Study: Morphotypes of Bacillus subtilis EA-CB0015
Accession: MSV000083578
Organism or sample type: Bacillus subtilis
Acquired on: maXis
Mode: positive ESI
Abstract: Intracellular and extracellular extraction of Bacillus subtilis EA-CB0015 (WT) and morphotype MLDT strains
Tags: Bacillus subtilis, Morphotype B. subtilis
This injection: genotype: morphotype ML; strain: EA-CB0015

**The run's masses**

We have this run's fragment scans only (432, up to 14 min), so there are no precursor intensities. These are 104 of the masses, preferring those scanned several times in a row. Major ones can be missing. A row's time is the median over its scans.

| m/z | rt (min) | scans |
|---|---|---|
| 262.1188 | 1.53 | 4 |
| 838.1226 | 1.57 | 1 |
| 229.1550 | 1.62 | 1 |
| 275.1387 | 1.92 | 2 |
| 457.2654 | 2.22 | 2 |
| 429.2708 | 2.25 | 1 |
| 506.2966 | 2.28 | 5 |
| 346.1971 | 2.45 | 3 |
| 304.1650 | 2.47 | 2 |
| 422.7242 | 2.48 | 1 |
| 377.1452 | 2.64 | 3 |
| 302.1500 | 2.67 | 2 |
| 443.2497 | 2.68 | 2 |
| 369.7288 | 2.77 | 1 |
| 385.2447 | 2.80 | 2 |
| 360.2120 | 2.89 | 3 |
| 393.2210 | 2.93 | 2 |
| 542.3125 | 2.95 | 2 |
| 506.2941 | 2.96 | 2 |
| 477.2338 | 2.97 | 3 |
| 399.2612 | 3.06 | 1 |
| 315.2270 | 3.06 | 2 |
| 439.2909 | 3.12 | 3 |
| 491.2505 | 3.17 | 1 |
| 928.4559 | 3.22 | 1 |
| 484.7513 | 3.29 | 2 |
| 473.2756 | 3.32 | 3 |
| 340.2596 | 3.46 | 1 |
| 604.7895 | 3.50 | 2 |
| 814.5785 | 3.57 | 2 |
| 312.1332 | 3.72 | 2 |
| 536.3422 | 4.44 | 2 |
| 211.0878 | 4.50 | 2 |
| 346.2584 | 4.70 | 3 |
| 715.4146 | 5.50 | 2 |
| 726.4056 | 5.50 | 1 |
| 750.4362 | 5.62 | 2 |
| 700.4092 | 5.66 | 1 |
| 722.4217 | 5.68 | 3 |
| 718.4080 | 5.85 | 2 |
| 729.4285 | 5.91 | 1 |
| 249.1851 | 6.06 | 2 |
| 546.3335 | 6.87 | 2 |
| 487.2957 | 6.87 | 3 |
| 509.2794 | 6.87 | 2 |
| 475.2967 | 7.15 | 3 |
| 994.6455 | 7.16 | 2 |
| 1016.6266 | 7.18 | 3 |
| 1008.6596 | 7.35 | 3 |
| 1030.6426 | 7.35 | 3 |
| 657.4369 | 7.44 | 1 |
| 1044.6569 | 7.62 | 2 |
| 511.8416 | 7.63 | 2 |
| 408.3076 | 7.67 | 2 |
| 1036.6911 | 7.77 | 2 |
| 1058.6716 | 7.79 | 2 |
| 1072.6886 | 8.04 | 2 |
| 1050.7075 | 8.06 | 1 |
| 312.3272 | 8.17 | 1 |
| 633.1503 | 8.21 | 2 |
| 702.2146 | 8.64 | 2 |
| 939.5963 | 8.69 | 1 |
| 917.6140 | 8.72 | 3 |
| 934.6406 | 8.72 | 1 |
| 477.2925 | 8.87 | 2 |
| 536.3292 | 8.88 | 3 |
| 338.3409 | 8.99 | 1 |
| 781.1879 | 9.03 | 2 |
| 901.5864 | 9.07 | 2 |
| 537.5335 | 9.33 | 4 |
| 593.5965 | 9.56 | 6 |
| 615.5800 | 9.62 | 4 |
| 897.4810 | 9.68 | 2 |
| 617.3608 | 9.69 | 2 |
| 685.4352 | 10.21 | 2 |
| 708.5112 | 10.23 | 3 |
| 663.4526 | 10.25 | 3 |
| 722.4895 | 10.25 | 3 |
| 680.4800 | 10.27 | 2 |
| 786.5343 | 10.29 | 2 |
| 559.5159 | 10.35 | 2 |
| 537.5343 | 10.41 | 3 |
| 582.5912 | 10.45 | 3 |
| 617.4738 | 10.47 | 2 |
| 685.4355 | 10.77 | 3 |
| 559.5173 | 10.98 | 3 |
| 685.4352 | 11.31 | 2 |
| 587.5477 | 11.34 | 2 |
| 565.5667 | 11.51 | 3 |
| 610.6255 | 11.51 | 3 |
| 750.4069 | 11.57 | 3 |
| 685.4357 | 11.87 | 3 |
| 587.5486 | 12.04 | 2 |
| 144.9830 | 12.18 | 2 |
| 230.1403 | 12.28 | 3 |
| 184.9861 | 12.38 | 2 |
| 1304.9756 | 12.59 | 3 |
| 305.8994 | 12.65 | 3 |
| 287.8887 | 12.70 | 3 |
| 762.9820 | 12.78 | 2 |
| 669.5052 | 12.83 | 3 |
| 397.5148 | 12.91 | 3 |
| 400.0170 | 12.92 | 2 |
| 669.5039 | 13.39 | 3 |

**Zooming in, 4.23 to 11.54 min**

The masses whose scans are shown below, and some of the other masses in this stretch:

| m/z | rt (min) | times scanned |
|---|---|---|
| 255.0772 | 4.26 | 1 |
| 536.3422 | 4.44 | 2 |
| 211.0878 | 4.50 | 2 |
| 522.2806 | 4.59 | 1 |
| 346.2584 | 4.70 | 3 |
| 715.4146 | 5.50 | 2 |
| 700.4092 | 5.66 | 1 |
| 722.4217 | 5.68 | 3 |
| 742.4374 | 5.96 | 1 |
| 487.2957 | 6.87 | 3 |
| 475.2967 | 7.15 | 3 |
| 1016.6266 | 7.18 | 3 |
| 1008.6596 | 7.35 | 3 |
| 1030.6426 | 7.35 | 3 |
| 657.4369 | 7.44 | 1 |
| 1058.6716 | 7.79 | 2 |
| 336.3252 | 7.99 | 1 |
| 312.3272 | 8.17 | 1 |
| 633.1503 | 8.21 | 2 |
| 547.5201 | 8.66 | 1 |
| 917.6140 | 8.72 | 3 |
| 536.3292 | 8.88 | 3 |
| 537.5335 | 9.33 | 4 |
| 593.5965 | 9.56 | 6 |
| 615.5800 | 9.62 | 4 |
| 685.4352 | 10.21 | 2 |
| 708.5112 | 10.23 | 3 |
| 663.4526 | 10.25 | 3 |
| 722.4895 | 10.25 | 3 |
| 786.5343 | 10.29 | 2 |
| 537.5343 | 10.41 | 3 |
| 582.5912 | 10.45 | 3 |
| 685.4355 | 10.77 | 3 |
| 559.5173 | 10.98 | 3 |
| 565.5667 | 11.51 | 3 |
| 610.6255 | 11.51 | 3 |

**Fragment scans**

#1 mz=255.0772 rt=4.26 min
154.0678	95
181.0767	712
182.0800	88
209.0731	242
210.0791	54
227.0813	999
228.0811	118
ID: Ion C14H11N2O3+, likely [M+H]+ of C14H10N2O3; structure open. (p = 0.99).
Peaks:
- m/z 227.0813 C13H11N2O2+
- m/z 209.0731 C13H9N2O+
- m/z 181.0767 C12H9N2+
Chance of each structure for C14H10N2O3 [M+H]+:
- 9H-Pyrido(3,4-b)indole-3-carboxylic acid, 1-acetyl-, CC(=O)c1nc(C(=O)O)cc2c1[nH]c1ccccc12: 15%
- O=C(O)c1cc2c([nH]c3ccccc32)c(C=CO)n1 (in silico): 10%
- other: 75%

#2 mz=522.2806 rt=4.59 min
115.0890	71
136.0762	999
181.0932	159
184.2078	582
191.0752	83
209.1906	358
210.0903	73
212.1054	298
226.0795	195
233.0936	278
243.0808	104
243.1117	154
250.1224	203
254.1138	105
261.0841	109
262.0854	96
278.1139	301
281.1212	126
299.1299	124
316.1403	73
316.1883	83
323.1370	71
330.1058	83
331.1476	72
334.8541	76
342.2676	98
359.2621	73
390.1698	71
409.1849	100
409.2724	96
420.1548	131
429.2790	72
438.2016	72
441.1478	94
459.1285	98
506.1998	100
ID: Candidate ion formulas, none certain: C24H45NO9P+ 0.24.

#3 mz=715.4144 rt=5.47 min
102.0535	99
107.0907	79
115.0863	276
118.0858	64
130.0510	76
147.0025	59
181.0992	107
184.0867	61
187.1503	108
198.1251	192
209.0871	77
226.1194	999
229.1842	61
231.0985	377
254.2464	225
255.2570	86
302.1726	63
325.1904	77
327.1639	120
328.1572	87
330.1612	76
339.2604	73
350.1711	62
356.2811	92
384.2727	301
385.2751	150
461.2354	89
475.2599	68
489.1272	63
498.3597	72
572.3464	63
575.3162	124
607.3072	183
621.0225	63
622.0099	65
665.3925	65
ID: By mass alone: 118.0858 C5H12NO2+, 115.0863 C5H11N2O+.

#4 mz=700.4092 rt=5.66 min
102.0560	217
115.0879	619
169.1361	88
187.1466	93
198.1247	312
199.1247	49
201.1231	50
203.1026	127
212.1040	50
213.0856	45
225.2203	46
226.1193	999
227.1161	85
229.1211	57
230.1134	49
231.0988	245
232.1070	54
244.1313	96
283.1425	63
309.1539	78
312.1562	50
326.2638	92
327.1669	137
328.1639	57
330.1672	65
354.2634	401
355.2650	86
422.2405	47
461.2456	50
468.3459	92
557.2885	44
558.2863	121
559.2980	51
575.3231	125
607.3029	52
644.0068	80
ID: By mass alone: 115.0879 C5H11N2O+, 102.0560 C4H8NO2+.

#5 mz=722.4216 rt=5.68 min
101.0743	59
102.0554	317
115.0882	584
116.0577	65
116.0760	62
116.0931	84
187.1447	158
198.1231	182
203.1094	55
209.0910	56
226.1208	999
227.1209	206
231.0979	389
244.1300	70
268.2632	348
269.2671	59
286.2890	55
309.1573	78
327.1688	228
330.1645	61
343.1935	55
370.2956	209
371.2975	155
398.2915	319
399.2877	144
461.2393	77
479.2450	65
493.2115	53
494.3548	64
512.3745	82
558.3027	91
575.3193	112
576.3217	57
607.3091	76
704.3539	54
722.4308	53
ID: By mass alone: 115.0882 C5H11N2O+, 102.0554 C4H8NO2+.

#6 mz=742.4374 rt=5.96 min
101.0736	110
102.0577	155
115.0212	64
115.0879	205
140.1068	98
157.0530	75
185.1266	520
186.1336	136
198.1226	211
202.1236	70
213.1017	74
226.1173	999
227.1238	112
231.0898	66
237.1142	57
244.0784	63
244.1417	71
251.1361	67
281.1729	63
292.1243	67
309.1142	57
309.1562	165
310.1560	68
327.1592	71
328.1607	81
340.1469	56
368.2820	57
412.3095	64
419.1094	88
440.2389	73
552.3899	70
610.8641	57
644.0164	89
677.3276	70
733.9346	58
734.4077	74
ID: C44H53FN9O+ fits the precursor's mass; [M+H]+ of C44H52FN9O. Structure not assigned.
Peaks:
- m/z 419.1094 C24H12FN6O+
- m/z 412.3095 C24H38N5O+
- m/z 328.1607 C17H19FN5O+
- m/z 327.1592 C21H19N4+
- m/z 309.1562 C15H17N8+
- m/z 292.1243 C18H15FN3+
- m/z 281.1729 C20H22F+
- m/z 251.1361 C9H15N8O+
- m/z 244.0784 C17H10NO+
- m/z 227.1238 C16H16F+
- m/z 202.1236 C13H16NO+
- m/z 157.0530 C5H6FN4O+
- m/z 115.0879 C5H11N2O+

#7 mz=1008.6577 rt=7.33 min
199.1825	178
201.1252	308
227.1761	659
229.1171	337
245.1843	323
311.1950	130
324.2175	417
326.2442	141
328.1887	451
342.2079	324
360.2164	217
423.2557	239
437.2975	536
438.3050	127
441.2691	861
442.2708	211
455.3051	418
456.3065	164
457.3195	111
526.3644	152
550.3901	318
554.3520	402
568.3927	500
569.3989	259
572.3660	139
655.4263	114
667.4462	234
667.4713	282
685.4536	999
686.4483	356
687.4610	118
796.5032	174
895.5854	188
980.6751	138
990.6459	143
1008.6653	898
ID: The ion is C51H90N7O13+. (p = 0.99). Class: Peptidomimetics.
Peaks:
- m/z 1008.6653 C51H90N7O13+ precursor
- m/z 990.6459 C51H88N7O12+
- m/z 980.6751 C50H90N7O12+
- m/z 326.2442 C17H32N3O3+
- m/z 227.1761 C12H23N2O2+
- m/z 201.1252 C9H17N2O3+
- m/z 199.1825 C11H23N2O+

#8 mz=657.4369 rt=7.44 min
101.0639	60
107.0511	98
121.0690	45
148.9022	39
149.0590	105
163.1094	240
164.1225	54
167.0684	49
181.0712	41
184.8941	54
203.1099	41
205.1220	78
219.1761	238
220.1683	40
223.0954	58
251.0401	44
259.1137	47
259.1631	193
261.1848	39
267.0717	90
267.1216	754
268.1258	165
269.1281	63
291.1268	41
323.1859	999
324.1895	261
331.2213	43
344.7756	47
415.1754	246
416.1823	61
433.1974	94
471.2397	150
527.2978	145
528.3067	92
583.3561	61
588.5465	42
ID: Tentatively CC(C)(C)c1cc(CCC(=O)OCC(CO)(CO)COC(=O)CCc2cc(C(C)(C)C)c(O)c(C(C)(C)C)c2)cc(C(C)(C)C)c1O (C39H60O8, [M+H]+). (p = 0.61). Class: Benzene and substituted derivatives.
Peaks:
- m/z 527.2978 C31H43O7+
- m/z 471.2397 C27H35O7+
- m/z 415.1754 C23H27O7+
- m/z 323.1859 C18H27O5+
- m/z 267.1216 C14H19O5+
- m/z 259.1137 C19H15O+
- m/z 223.0954 C12H15O4+
- m/z 219.1761 C15H23O+
- m/z 205.1220 C13H17O2+
- m/z 181.0712 C6H13O6+
- m/z 149.0590 C9H9O2+
Chance of each structure for C39H60O8 [M+H]+:
- CC(C)(C)c1cc(CCC(=O)OCC(CO)(CO)COC(=O)CCc2cc(C(C)(C)C)c(O)c(C(C)(C)C)c2)cc(C(C)(C)C)c1O: 61%
- CC(C)(C)c1cc(CCC(=O)OCC(C)(COC(=O)CCc2cc(C(C)(C)C)c(O)c(C(C)(C)C)c2)C(O)O)cc(C(C)(C)C)c1O: 7%
- other: 32%

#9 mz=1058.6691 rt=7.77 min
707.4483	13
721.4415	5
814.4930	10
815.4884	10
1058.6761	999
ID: Ion C53H93N7NaO13+, likely [M+Na]+ of C53H93N7O13; structure open. (p = 0.83) Class: Peptidomimetics.

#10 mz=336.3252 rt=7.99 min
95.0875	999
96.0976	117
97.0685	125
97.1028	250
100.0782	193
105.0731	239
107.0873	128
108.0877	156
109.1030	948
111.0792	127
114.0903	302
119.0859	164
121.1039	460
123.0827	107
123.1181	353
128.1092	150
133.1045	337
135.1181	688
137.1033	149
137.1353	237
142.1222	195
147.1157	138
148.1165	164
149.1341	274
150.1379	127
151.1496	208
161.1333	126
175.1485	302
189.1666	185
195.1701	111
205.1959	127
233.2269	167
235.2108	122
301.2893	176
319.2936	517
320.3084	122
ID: Tentative composition C22H42NO+. Some main peaks are unassigned, so the spectrum may be mixed.

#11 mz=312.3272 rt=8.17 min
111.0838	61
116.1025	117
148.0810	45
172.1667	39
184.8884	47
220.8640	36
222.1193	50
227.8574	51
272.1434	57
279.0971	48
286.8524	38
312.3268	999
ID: Tentative composition C20H42NO+. A better scan would help confirm this.

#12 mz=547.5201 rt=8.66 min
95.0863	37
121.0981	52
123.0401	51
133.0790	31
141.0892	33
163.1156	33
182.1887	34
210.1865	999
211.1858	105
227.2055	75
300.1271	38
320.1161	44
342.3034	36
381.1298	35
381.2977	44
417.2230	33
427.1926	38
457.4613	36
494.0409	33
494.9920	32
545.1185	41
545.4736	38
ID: Candidate ion formulas, none certain: C35H67N2O2+ 0.20.

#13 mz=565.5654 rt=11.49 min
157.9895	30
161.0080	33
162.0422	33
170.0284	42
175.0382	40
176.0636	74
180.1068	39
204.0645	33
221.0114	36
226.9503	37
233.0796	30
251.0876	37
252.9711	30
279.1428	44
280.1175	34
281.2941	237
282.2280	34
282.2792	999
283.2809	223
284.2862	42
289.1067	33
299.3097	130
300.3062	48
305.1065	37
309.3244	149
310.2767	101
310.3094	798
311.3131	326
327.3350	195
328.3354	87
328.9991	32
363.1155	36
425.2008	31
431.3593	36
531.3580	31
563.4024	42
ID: Ion C36H73N2O2+, likely [M+H]+ of C36H72N2O2; structure open. (p = 0.96). Class: Fatty Acyls.
Peaks:
- m/z 327.3350 C20H43N2O+
- m/z 310.3094 C20H40NO+
- m/z 310.2767 C19H36NO2+
- m/z 282.2792 C18H36NO+
- m/z 281.2941 C18H37N2+
Chance of each structure for C36H72N2O2 [M+H]+:
- N-[2-(hexadecanoylamino)ethyl]octadecanamide, CCCCCCCCCCCCCCCCCC(=O)NCCNC(=O)CCCCCCCCCCCCCCC: 57%
- other: 43%

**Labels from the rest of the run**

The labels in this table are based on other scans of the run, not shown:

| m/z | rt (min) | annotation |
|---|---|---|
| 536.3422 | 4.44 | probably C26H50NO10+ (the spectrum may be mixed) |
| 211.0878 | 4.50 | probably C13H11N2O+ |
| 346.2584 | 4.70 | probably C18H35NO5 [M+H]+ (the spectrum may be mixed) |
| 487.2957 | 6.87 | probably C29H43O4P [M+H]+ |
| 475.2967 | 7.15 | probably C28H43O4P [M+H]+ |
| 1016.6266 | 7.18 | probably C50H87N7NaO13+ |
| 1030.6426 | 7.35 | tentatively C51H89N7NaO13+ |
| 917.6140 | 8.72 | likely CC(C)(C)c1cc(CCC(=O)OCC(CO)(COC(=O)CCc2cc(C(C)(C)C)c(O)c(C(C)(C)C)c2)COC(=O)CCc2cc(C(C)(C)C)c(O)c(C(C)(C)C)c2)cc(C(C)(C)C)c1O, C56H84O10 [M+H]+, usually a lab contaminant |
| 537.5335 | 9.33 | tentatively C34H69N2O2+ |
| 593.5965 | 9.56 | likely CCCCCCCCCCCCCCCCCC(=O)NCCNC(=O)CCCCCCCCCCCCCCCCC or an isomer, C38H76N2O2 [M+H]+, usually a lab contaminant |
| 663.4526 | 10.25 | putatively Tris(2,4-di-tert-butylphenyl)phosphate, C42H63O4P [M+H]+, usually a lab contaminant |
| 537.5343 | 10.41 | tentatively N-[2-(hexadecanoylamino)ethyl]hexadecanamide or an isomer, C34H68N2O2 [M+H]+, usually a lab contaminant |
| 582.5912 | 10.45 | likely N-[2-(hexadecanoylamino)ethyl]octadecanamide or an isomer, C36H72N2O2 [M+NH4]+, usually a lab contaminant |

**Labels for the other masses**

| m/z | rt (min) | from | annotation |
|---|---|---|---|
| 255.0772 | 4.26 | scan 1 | probably C14H10N2O3 [M+H]+ |
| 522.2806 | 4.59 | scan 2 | not assigned |
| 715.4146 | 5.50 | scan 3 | not assigned |
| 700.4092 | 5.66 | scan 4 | not assigned |
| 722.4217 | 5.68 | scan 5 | not assigned |
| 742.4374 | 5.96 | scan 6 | probably C44H52FN9O [M+H]+ |
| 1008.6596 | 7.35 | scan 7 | C51H90N7O13+ |
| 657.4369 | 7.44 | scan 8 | tentatively CC(C)(C)c1cc(CCC(=O)OCC(CO)(CO)COC(=O)CCc2cc(C(C)(C)C)c(O)c(C(C)(C)C)c2)cc(C(C)(C)C)c1O, C39H60O8 [M+H]+, usually a lab contaminant |
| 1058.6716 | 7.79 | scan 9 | probably C53H93N7O13 [M+Na]+ |
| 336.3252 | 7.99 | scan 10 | tentatively C22H42NO+ (the spectrum may be mixed) |
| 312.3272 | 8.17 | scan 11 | tentatively C20H42NO+ |
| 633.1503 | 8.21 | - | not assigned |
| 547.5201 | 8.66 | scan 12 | not assigned |
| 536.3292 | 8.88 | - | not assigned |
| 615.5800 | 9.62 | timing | probably [M+Na]+ of the molecule that gives 593.5965 (C38H76N2O2), usually a lab contaminant |
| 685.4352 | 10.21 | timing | probably [M+Na]+ of the molecule that gives 663.4526 (putatively Tris(2,4-di-tert-butylphenyl)phosphate), usually a lab contaminant |
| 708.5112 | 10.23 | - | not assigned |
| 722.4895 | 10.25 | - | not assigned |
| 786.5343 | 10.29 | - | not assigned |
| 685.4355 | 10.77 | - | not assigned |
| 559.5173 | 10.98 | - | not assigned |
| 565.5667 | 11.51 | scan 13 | probably C36H72N2O2 [M+H]+ |
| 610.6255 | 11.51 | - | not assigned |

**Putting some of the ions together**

- At 9.56 min, 2 masses probably come from one molecule, likely CCCCCCCCCCCCCCCCCC(=O)NCCNC(=O)CCCCCCCCCCCCCCCCC or an isomer (C38H76N2O2), usually a lab contaminant: 593.5965 [M+H]+ and 615.5800 [M+Na]+.
- At 10.25 min, 2 masses probably come from one molecule, putatively Tris(2,4-di-tert-butylphenyl)phosphate (C42H63O4P), usually a lab contaminant: 663.4526 [M+H]+ and 685.4352 [M+Na]+.